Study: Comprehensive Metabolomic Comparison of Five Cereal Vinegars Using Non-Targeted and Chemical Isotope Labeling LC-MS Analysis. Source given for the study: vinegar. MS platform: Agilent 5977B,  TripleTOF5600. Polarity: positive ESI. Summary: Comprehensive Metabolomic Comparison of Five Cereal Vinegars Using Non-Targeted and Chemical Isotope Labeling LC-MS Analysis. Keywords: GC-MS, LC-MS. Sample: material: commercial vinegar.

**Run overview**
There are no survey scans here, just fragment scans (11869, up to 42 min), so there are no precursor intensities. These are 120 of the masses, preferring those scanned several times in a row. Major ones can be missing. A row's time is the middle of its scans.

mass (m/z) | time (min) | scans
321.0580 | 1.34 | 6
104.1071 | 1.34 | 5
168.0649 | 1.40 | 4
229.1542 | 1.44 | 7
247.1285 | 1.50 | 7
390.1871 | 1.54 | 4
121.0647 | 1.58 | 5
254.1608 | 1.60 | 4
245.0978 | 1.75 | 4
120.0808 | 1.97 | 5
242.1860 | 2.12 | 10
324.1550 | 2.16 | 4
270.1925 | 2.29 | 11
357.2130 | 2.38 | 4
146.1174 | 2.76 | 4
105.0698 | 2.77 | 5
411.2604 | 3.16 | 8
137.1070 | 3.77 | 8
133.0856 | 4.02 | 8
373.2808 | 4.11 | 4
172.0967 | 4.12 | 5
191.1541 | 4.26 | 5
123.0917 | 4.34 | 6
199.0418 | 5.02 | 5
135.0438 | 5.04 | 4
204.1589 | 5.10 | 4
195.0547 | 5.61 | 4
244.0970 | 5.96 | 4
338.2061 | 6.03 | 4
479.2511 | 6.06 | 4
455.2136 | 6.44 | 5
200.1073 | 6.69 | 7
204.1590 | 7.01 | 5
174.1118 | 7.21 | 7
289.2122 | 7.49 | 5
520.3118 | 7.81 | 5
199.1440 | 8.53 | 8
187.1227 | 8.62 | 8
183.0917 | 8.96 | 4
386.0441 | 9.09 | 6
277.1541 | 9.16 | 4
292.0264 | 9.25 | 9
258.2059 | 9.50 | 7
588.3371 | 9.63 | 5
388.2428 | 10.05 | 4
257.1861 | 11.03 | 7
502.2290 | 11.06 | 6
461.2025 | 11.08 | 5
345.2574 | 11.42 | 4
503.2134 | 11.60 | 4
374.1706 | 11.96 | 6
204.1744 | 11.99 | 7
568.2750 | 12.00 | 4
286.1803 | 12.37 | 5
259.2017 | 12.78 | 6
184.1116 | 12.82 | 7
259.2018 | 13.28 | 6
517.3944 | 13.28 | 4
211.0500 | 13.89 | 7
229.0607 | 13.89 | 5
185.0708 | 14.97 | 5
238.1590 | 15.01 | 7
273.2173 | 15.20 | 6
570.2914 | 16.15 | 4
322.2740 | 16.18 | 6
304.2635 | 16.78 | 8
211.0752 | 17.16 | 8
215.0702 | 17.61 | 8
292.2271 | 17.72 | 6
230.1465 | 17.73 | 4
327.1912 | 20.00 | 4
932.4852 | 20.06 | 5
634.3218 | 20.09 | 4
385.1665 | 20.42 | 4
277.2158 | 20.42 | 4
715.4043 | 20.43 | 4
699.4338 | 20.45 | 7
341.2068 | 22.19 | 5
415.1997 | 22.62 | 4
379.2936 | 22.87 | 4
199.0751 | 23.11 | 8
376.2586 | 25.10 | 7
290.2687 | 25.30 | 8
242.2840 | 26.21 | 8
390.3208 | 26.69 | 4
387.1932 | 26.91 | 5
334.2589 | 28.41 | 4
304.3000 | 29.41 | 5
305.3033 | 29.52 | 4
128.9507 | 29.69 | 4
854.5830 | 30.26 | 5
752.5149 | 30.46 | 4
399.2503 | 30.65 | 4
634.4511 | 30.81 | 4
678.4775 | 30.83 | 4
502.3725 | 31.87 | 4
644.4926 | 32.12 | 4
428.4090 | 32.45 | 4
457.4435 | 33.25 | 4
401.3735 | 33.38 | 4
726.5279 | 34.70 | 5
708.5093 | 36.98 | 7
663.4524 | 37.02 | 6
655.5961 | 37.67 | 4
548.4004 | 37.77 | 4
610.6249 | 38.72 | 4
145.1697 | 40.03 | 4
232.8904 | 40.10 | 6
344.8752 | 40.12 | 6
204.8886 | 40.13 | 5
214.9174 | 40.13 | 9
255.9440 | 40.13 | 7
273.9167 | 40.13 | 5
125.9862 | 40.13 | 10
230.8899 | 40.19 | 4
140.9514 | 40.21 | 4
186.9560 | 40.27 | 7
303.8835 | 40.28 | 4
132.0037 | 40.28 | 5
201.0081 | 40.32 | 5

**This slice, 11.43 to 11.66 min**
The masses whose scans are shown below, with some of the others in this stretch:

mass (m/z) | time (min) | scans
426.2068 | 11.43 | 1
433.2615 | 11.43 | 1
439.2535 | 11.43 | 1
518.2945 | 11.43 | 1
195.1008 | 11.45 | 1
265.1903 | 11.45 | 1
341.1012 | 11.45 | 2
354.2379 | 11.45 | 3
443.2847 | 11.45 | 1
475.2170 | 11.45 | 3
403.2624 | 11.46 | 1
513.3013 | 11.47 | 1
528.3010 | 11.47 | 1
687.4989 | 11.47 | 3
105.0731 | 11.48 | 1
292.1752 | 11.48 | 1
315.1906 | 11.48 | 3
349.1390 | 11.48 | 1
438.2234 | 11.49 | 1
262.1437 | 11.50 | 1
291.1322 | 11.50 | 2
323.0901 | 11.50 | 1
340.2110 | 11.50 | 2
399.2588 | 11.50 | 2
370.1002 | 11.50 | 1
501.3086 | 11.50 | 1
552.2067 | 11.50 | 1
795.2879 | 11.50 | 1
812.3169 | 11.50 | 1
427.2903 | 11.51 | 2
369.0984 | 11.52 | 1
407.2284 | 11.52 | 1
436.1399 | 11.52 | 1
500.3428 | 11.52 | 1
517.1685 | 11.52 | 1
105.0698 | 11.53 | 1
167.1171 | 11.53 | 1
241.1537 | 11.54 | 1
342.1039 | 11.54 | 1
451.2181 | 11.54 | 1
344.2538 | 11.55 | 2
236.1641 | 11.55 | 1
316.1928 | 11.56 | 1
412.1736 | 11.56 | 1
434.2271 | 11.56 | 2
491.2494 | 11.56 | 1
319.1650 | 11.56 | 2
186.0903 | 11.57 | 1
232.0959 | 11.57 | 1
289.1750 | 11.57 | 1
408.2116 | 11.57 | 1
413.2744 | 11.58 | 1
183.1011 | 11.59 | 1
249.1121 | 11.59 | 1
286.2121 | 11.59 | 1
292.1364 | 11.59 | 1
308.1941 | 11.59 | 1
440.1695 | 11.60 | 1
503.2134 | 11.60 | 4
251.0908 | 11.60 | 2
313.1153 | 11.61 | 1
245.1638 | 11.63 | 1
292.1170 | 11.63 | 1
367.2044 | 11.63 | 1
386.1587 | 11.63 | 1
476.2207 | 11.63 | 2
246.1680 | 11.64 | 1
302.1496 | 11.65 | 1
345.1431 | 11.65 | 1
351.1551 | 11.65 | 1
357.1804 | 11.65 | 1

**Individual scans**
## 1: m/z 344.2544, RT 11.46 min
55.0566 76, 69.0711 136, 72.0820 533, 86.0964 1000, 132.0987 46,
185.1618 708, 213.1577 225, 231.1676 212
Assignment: By mass alone: 86.0964 C5H12N+, 72.0820 C4H10N+, 69.0711 C5H9+. Often a marker: 86.0964 (leucine or isoleucine immonium); isomers are possible.

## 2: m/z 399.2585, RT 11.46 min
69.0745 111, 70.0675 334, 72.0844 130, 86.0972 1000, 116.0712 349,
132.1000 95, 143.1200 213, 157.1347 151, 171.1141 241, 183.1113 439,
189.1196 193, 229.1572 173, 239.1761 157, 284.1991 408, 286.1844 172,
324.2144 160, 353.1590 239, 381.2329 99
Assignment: Best ion formula, uncertain: C19H35N4O5+. (p = 0.57).
Annotated peaks: 86.0972 C5H12N+ | 116.0712 C5H10NO2+ | 157.1347 C8H17N2O+ | 171.1141 C8H15N2O2+ | 229.1572 C16H21O+ | 239.1761 C13H23N2O2+

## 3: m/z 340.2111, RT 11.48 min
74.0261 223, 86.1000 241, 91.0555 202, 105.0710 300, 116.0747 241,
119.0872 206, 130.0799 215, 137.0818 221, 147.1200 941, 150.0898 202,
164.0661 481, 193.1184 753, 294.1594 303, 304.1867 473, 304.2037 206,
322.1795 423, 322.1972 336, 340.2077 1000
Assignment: By mass alone: 105.0710 C8H9+, 91.0555 C7H7+. Often a marker: 91.0555 (benzyl or tropylium); isomers are possible.

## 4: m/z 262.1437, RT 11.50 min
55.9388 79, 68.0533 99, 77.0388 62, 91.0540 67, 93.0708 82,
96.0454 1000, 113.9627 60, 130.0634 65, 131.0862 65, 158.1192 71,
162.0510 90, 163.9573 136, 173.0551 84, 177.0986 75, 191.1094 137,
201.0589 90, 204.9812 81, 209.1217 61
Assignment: Ion C15H20NO3+, likely [M+H]+ of C15H19NO3; structure open. (p = 0.86).
Annotated peaks: 77.0388 C6H5+ | 91.0540 C7H7+ | 93.0708 C7H9+ | 96.0454 C5H6NO+ | 131.0862 C10H11+

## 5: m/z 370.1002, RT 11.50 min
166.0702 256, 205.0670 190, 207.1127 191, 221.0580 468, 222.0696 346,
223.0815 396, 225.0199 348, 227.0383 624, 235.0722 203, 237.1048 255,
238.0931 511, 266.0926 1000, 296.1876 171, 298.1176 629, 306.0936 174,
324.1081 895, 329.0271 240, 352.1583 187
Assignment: Tentative formulas, best first: C16H18F2N3O3S+, score 0.84. Top candidate: [M+H]+ of C16H17F2N3O3S. Assuming C16H18F2N3O3S+: assigned product ions: 306.0936 C16H14F2NO3+, 235.0722 C9H13F2N2OS+, 166.0702 C6H13FNOS+.

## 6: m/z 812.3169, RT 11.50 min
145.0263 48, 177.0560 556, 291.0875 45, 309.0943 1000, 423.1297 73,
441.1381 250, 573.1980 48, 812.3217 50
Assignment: Best ion formula, uncertain: C34H54NO21+.

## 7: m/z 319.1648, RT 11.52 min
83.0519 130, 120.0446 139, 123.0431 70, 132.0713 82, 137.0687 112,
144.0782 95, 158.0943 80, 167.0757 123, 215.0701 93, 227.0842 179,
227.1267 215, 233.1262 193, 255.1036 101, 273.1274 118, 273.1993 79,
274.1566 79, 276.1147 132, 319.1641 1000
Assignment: Best ion formula, uncertain: C17H23N2O4+. A better scan would help confirm this.

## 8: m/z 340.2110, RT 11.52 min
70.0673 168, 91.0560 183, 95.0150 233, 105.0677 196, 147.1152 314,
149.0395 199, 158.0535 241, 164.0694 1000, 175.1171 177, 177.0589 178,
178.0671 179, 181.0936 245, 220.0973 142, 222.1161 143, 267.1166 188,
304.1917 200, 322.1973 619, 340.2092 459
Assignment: Best ion formula, uncertain: C18H30NO5+.

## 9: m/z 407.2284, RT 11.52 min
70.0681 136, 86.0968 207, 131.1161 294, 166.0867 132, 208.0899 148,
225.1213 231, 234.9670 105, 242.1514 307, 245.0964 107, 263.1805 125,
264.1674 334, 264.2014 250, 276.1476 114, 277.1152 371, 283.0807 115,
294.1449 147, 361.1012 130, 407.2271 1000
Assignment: By mass alone: 86.0968 C5H12N+. Often a marker: 86.0968 (leucine or isoleucine immonium); isomers are possible.

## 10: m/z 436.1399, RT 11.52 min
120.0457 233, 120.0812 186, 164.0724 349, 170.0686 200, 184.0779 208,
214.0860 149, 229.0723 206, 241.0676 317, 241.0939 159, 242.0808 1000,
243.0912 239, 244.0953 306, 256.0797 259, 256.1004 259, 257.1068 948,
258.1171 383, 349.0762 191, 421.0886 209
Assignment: Mass differences fit C6H12O6 to 256.0797. By mass alone: 120.0812 C8H10N+. Often a marker: 120.0812 (phenylalanine immonium); isomers are possible.

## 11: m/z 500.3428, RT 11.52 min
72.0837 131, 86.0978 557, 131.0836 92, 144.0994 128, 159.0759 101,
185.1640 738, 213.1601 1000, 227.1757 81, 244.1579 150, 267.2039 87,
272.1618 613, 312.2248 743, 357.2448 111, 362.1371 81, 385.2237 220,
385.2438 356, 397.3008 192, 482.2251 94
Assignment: Best ion formula, uncertain: C24H46N5O6+. (p = 0.57).
Ranked candidates for C24H45N5O6 [M+H]+: CCC(C)C(NC(=O)C(N)C(C)C)C(=O)NC(C(=O)NC(C(=O)NCC(=O)O)C(C)CC)C(C)C (0.18) | CCCN(CC(=O)NC(C=O)CCCCCC(=O)NO)C(=O)C(CC(C)C)NC(=O)C(C)(C)NC (0.04) | none of these (0.78)
Annotated peaks: 159.0759 C6H11N2O3+ | 185.1640 C10H21N2O+ | 213.1601 C11H21N2O2+ | 227.1757 C12H23N2O2+ | 267.2039 C10H27N4O4+ | 272.1618 C12H22N3O4+ | 312.2248 C11H30N5O5+ | 385.2438 C18H33N4O5+ | 397.3008 C17H41N4O6+

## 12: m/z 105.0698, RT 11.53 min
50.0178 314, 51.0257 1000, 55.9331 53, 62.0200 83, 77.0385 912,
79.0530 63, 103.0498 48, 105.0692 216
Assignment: Mass differences fit C2H4 to 77.0385. By mass alone: 77.0385 C6H5+.

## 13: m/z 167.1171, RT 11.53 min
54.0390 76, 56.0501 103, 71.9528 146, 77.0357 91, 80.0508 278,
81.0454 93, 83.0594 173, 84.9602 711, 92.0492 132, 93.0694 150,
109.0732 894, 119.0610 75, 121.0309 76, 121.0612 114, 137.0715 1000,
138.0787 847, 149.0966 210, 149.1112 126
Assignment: Ion C9H15N2O+, likely [M+H]+ of C9H14N2O; structure open.

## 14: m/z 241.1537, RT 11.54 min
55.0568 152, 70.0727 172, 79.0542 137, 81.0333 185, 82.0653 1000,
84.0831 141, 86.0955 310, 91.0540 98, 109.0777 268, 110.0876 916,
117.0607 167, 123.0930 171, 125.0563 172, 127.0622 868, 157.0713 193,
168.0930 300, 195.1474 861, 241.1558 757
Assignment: Best ion formula, uncertain: C12H21N2O3+.

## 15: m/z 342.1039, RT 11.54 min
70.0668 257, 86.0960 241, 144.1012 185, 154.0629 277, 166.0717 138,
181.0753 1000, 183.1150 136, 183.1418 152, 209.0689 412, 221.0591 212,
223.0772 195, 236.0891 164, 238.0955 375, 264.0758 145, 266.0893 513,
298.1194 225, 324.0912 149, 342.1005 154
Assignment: Mass differences fit C6H8O6 to 166.0717. By mass alone: 86.0960 C5H12N+. Often a marker: 86.0960 (leucine or isoleucine immonium); isomers are possible.

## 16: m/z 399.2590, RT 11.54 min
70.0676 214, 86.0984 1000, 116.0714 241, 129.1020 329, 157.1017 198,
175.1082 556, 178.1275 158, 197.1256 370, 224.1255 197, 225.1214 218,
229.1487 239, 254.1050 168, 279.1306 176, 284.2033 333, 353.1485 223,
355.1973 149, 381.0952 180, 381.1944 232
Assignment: Best ion formula, uncertain: C19H35N4O5+.

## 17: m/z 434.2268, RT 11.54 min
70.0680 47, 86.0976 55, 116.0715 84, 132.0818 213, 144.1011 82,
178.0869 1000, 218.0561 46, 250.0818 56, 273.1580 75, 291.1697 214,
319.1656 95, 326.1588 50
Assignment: Ion C22H32N3O6+, likely [M+H]+ of C22H31N3O6; structure open. (p = 0.93).
Annotated peaks: 86.0976 C5H12N+ | 116.0715 C5H10NO2+ | 132.0818 C9H10N+ | 144.1011 C7H14NO2+ | 178.0869 C10H12NO2+ | 218.0561 C10H8N3O3+ | 250.0818 C11H12N3O4+ | 291.1697 C16H23N2O3+ | 319.1656 C17H23N2O4+ | 326.1588 C16H24NO6+

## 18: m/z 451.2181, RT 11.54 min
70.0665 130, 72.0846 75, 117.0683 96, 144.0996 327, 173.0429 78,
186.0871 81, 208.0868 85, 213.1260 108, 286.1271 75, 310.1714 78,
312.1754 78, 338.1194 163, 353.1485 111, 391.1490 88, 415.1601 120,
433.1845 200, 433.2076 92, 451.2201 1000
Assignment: Mass differences fit H2O to 433.2076.

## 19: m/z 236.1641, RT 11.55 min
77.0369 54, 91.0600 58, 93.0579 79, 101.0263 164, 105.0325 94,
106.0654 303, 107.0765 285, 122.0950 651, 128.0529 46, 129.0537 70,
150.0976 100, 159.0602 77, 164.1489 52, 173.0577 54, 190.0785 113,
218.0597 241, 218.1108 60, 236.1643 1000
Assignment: Ion C14H22NO2+, likely [M+H]+ of C14H21NO2; structure open.

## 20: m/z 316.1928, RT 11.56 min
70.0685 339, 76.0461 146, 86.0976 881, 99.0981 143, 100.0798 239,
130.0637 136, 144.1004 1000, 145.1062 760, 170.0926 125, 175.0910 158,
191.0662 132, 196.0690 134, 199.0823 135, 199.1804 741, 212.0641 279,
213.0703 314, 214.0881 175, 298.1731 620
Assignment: Best ion formula, uncertain: C15H27N2O5+. What was isolated is the M+1 isotope of that ion.

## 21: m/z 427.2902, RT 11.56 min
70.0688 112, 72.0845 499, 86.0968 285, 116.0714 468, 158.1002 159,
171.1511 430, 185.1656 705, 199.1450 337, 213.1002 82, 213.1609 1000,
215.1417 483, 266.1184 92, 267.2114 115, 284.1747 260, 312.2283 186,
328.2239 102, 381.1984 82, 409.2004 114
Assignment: By mass alone: 116.0714 C5H10NO2+, 86.0968 C5H12N+. Often a marker: 86.0968 (leucine or isoleucine immonium); isomers are possible.

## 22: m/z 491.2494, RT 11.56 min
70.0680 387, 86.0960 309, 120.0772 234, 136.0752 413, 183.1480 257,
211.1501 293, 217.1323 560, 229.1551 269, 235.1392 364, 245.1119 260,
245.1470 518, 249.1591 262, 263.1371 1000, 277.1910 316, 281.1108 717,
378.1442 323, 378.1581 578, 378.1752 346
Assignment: By mass alone: 86.0960 C5H12N+. Often a marker: 86.0960 (leucine or isoleucine immonium); isomers are possible.

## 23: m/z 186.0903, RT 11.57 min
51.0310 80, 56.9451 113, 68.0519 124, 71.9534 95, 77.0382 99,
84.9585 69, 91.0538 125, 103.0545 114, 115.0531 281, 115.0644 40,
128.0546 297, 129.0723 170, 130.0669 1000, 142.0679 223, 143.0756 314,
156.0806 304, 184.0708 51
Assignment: Ion formula C12H12NO+; adduct and structure open. Possibly formed in the source. Much of the strong signal is not assigned to this ion.

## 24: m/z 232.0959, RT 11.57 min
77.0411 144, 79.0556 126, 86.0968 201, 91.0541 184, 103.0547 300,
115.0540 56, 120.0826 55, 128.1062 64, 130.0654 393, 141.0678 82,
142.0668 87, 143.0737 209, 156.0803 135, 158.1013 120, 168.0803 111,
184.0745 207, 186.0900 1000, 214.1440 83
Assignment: Ion C13H14NO3+, likely [M+H]+ of C13H13NO3; structure open. (p = 0.89). Class: Carboxylic acids and derivatives.
Ranked candidates for C13H13NO3 [M+H]+: 2-(furan-2-ylamino)-3-phenylpropanoic acid, O=C(O)C(Cc1ccccc1)Nc1ccco1 (0.14) | O=C(O)C(Cc1ccccc1)N1CC=CC1=O (in silico) (0.14) | 2-(but-3-ynoylamino)-3-phenylpropanoic acid, C#CCC(=O)NC(Cc1ccccc1)C(=O)O (0.03) | none of these (0.69)
Annotated peaks: 91.0541 C7H7+ | 103.0547 C8H7+ | 115.0540 C9H7+ | 130.0654 C9H8N+ | 156.0803 C11H10N+ | 168.0803 C12H10N+ | 186.0900 C12H12NO+

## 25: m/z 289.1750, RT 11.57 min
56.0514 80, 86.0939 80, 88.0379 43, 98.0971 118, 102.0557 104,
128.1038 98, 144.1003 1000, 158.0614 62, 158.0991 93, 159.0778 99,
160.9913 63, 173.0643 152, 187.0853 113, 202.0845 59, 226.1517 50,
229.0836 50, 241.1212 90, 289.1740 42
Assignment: Ion C13H25N2O5+, likely [M+H]+ of C13H24N2O5; structure open. Much of the strong signal is not assigned to this ion.

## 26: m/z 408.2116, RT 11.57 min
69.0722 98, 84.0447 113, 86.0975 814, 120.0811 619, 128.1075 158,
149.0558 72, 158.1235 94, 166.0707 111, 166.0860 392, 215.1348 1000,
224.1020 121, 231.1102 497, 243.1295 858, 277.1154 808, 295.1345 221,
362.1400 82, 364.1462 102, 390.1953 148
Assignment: By mass alone: 120.0811 C8H10N+, 86.0975 C5H12N+, 84.0447 C4H6NO+. Often a marker: 120.0811 (phenylalanine immonium), 86.0975 (leucine or isoleucine immonium); isomers are possible.

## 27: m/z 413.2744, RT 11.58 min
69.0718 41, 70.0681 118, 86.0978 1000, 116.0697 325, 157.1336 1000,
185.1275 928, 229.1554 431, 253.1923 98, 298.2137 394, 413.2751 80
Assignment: [M+H]+ of C20H36N4O5; a weak lead is CCC(C)C(N)C(=O)NC(CC(C)C)C(=O)NC(C)C(=O)N1CCCC1C(=O)O or something close to it. (p = 0.52). Class: Polypeptides.
Annotated peaks: 116.0697 C5H10NO2+ | 157.1336 C8H17N2O+ | 185.1275 C9H17N2O2+ | 229.1554 C11H21N2O3+ | 253.1923 C14H25N2O2+ | 298.2137 C15H28N3O3+ | 413.2751 precursor

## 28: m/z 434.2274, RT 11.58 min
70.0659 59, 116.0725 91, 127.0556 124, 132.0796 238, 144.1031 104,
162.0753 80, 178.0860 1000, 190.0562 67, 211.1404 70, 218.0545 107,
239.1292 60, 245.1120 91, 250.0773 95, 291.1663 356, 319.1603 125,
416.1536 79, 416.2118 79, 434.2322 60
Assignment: Ion C22H32N3O6+, likely [M+H]+ of C22H31N3O6; structure open. A better scan would help confirm this. (p = 0.90).
Annotated peaks: 70.0659 C4H8N+ | 132.0796 C9H10N+ | 144.1031 C7H14NO2+ | 162.0753 C6H12NO4+ | 178.0860 C10H12NO2+ | 218.0545 C10H8N3O3+ | 239.1292 C13H19O4+ | 245.1120 C10H17N2O5+ | 434.2322 precursor

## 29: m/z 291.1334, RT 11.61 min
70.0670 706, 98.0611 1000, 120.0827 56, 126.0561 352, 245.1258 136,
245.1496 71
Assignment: Best ion formula, uncertain: C13H20N2NaO4+. Another ion of the same compound would help confirm this. (p = 0.61).
Annotated peaks: 98.0611 C5H8NO+ | 126.0561 C6H8NO2+ | 245.1258 C12H18N2NaO2+

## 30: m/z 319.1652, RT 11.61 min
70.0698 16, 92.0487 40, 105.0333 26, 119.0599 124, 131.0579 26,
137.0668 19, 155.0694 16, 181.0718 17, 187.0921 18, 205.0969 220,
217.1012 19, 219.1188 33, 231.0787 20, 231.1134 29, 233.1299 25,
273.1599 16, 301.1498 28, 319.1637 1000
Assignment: Ion C17H23N2O4+, likely [M+H]+ of C17H22N2O4; structure open. (p = 0.85).
Ranked candidates for C17H22N2O4 [M+H]+: 2-(cyclopentanecarbonylamino)-5-morpholin-4-ylbenzoic acid, O=C(O)c1cc(N2CCOCC2)ccc1NC(=O)C1CCCC1 (0.14) | none of these (0.86)
Annotated peaks: 92.0487 C6H6N+ | 105.0333 C7H5O+ | 119.0599 C7H7N2+ | 155.0694 C8H11O3+ | 205.0969 C11H13N2O2+ | 231.1134 C13H15N2O2+ | 233.1299 C13H17N2O2+ | 273.1599 C16H21N2O2+ | 319.1637 precursor

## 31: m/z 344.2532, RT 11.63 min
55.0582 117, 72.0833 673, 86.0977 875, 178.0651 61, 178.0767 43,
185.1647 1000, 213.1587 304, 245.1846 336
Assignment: Ion C17H34N3O4+, likely [M+H]+ of C17H33N3O4; structure open. (p = 0.97). Class: Polypeptides.
Ranked candidates for C17H33N3O4 [M+H]+: Val-Ile-Ile, CCC(C)C(NC(=O)C(NC(=O)C(N)C(C)C)C(C)CC)C(=O)O (0.06) | Val-Ile-Leu, CCC(C)C(NC(=O)C(N)C(C)C)C(=O)NC(CC(C)C)C(=O)O (0.04) | Val-Leu-Ile, CCC(C)C(NC(=O)C(CC(C)C)NC(=O)C(N)C(C)C)C(=O)O (0.03) | none of these (0.87)
Annotated peaks: 86.0977 C5H12N+ | 185.1647 C10H21N2O+ | 213.1587 C11H21N2O2+ | 245.1846 C12H25N2O3+

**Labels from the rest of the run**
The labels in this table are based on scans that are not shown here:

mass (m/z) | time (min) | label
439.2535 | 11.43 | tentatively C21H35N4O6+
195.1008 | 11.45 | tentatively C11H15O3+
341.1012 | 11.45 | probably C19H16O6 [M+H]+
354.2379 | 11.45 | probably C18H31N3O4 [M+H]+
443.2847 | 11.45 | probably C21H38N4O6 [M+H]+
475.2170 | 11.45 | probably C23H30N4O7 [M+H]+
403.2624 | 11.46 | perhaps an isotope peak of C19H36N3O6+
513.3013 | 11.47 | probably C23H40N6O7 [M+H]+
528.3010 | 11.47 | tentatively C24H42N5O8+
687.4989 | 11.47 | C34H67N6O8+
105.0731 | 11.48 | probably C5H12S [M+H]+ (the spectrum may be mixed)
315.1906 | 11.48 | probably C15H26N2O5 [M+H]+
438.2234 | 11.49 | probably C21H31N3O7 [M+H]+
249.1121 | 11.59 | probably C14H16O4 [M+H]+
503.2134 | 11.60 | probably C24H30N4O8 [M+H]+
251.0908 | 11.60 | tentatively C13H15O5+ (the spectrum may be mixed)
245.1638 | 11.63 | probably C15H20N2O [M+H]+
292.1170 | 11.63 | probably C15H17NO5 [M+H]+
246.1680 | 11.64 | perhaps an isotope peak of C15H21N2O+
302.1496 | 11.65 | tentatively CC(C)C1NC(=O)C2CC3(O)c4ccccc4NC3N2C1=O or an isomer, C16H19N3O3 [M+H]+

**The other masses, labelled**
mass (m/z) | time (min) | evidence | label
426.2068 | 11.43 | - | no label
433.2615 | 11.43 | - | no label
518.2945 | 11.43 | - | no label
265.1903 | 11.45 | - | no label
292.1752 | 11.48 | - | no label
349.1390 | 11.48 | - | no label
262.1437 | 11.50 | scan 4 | probably C15H19NO3 [M+H]+
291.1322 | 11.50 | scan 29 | tentatively C13H20N2NaO4+
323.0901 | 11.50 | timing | probably [M+H-H2O]+ of the molecule that gives 341.1012 (C19H16O6)
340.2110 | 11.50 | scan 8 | tentatively C18H30NO5+
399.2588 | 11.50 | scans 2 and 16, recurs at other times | tentatively C19H35N4O5+ (perhaps background, or a peak's tail)
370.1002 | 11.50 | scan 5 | no label
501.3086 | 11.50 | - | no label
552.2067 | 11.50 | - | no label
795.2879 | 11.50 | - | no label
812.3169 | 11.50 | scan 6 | tentatively C34H54NO21+
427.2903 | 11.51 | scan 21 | no label
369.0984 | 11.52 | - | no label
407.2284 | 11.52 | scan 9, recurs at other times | no label (perhaps background, or a peak's tail)
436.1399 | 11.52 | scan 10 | no label
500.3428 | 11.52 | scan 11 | tentatively C24H46N5O6+
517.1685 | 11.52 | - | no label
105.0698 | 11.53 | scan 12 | no label
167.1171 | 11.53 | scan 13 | probably C9H14N2O [M+H]+
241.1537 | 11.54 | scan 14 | tentatively C12H21N2O3+
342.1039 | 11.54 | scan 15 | no label
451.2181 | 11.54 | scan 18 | no label
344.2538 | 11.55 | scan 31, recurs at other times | probably C17H33N3O4 [M+H]+ (perhaps background, or a peak's tail)
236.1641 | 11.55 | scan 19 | probably C14H21NO2 [M+H]+
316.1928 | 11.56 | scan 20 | perhaps an isotope peak of C15H27N2O5+
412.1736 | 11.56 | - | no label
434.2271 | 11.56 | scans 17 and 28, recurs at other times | probably C22H31N3O6 [M+H]+ (perhaps background, or a peak's tail)
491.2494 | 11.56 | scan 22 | no label
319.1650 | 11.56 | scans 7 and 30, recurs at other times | probably C17H22N2O4 [M+H]+ (perhaps background, or a peak's tail)
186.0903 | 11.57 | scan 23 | probably C12H12NO+ (the spectrum may be mixed)
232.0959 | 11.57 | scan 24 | probably C13H13NO3 [M+H]+
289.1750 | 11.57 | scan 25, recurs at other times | probably C13H24N2O5 [M+H]+ (the spectrum may be mixed) (perhaps background, or a peak's tail)
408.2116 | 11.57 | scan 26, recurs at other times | no label (perhaps background, or a peak's tail)
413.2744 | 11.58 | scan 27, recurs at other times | tentatively CCC(C)C(N)C(=O)NC(CC(C)C)C(=O)NC(C)C(=O)N1CCCC1C(=O)O or an isomer, C20H36N4O5 [M+H]+ (perhaps background, or a peak's tail)
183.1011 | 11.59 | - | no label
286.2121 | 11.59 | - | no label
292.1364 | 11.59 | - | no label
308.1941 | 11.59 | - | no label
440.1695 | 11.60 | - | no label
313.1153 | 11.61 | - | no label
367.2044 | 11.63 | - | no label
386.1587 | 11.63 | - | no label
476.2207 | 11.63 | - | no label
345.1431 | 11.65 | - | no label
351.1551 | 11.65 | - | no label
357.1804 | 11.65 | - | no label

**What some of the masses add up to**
- At 11.45 min, 2 masses probably come from one molecule, C19H16O6: 341.1012 [M+H]+ and 323.0901 [M+H-H2O]+.